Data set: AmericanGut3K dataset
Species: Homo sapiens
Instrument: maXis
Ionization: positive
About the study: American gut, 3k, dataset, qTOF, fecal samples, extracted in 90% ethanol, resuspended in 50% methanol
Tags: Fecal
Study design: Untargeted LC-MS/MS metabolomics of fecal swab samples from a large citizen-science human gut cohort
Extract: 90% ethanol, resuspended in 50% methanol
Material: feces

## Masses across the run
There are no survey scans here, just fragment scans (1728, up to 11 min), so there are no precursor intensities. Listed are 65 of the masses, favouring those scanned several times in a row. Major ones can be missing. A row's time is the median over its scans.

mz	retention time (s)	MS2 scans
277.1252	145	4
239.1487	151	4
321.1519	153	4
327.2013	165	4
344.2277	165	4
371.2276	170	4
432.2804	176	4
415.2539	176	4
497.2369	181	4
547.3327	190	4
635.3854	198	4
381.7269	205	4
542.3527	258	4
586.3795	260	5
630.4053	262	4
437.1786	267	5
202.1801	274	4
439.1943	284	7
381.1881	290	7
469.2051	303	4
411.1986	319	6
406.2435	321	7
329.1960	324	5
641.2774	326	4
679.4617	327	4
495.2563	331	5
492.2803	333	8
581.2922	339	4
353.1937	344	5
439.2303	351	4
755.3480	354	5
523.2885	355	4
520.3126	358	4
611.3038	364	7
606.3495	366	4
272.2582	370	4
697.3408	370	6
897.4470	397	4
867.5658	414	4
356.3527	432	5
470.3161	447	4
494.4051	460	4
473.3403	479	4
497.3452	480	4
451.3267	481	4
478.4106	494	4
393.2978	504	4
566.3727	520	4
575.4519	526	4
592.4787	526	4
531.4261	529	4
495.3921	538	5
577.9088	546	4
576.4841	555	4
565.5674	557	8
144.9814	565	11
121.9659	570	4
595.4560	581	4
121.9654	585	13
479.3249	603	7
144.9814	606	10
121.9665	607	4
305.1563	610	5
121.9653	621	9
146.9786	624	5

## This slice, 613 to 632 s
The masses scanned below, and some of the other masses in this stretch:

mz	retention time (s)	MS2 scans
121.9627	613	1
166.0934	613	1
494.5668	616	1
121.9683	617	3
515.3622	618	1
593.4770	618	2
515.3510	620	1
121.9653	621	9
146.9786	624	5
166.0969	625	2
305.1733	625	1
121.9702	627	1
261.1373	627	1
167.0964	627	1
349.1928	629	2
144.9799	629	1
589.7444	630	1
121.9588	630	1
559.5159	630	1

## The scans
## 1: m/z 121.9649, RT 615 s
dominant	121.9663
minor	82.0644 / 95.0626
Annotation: Likely inorganic or metal-containing ion. This scan alone may not settle the call. Estimated probability 0.67.

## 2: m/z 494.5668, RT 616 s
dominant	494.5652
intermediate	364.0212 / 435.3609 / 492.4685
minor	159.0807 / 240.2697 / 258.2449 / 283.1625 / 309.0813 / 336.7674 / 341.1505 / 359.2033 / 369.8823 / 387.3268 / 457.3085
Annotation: Best ion formula, uncertain: C34H72N+. This scan alone may not settle the call.

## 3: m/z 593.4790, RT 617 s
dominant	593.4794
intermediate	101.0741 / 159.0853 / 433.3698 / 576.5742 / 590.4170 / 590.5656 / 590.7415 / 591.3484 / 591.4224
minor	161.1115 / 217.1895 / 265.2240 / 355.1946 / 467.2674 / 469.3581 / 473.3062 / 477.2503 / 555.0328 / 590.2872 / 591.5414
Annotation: Best ion formula, uncertain: C36H65O6+. This scan alone may not settle the call.

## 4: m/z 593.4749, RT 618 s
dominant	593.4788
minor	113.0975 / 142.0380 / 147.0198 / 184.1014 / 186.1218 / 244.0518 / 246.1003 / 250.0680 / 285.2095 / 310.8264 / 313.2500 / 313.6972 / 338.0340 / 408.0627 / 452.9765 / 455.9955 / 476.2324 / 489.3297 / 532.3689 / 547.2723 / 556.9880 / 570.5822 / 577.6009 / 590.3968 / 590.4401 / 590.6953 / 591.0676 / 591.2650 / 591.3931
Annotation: Best ion formula, uncertain: C36H65O6+. This scan alone may not settle the call.

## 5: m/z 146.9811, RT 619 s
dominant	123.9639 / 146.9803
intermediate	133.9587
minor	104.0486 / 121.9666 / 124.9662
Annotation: Likely inorganic or metal-containing ion. Estimated probability 0.80.

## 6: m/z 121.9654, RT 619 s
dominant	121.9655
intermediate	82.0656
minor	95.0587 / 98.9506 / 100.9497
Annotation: Likely inorganic or metal-containing ion. This scan alone may not settle the call. Estimated probability 0.52.

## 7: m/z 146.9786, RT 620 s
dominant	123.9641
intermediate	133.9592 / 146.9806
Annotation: Likely inorganic or metal-containing ion. Estimated probability 0.80.

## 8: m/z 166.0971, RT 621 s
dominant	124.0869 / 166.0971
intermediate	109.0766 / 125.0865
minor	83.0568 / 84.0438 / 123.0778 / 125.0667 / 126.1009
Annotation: Likely formula C8H11N3O ([M+H]+, ion C8H12N3O+). Estimated probability 0.88.
Assigned peaks:
  m/z 166.0971 C8H12N3O+ precursor
  m/z 124.0869 C6H10N3+ (C2H2O lost)
  m/z 109.0766 C6H9N2+ (C2H3NO lost)
  m/z 84.0438 C4H6NO+ (C4H6N2 lost)
Structure candidates for C8H11N3O [M+H]+, most likely first:
  N-(2,5-dimethylpyrimidin-4-yl)acetamide, CC(=O)Nc1nc(C)ncc1C (in silico) (0.09)
  CC(=O)Nc1cnc(C)nc1C (in silico) (0.04)
  CC(=O)Nc1nc(C)cnc1C (in silico) (0.04)
  other (0.83)

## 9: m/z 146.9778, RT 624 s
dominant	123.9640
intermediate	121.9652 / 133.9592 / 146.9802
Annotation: Likely inorganic or metal-containing ion. Estimated probability 0.80.

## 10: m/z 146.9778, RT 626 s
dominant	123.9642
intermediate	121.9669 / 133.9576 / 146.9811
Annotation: Likely inorganic or metal-containing ion. Estimated probability 0.80.

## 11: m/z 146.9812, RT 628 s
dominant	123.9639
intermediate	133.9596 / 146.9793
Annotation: Likely inorganic or metal-containing ion. Estimated probability 0.80.

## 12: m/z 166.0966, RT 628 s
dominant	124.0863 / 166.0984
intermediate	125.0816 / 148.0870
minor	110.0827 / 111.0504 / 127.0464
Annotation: Likely formula C8H11N3O ([M+H]+, ion C8H12N3O+). Estimated probability 0.87.
Assigned peaks:
  m/z 166.0984 C8H12N3O+ precursor
  m/z 148.0870 C8H10N3+ (H2O lost)
  m/z 124.0863 C6H10N3+ (C2H2O lost)
Structure candidates for C8H11N3O [M+H]+, most likely first:
  CC(=O)Nc1ccc(C)c(N)n1 (in silico) (0.08)
  CC(=O)Nc1cc(C)cc(N)n1 (in silico) (0.04)
  CC(=O)Nc1nc(N)ccc1C (in silico) (0.03)
  other (0.85)

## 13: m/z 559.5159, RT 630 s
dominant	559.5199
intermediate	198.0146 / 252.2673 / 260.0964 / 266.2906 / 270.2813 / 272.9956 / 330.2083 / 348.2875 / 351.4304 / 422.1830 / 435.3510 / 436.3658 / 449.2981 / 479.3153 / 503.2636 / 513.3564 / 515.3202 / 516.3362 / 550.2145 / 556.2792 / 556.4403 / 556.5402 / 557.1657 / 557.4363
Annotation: Best ion formula, uncertain: C34H68N2NaO2+. Another ion of the same compound would help confirm this.

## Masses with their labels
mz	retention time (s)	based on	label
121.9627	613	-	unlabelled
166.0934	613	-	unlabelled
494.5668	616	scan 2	tentatively C34H72N+
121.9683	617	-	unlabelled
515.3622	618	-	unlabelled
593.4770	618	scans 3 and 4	tentatively C36H65O6+
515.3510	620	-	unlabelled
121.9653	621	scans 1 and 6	probably an inorganic or metal-containing ion
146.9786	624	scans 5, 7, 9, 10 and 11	probably an inorganic or metal-containing ion
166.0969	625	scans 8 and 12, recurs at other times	probably C8H11N3O [M+H]+ (perhaps background, or a peak's tail)
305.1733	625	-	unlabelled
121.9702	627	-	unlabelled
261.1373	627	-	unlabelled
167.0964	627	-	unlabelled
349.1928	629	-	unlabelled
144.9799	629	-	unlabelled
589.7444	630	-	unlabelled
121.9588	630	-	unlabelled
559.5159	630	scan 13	tentatively C34H68N2NaO2+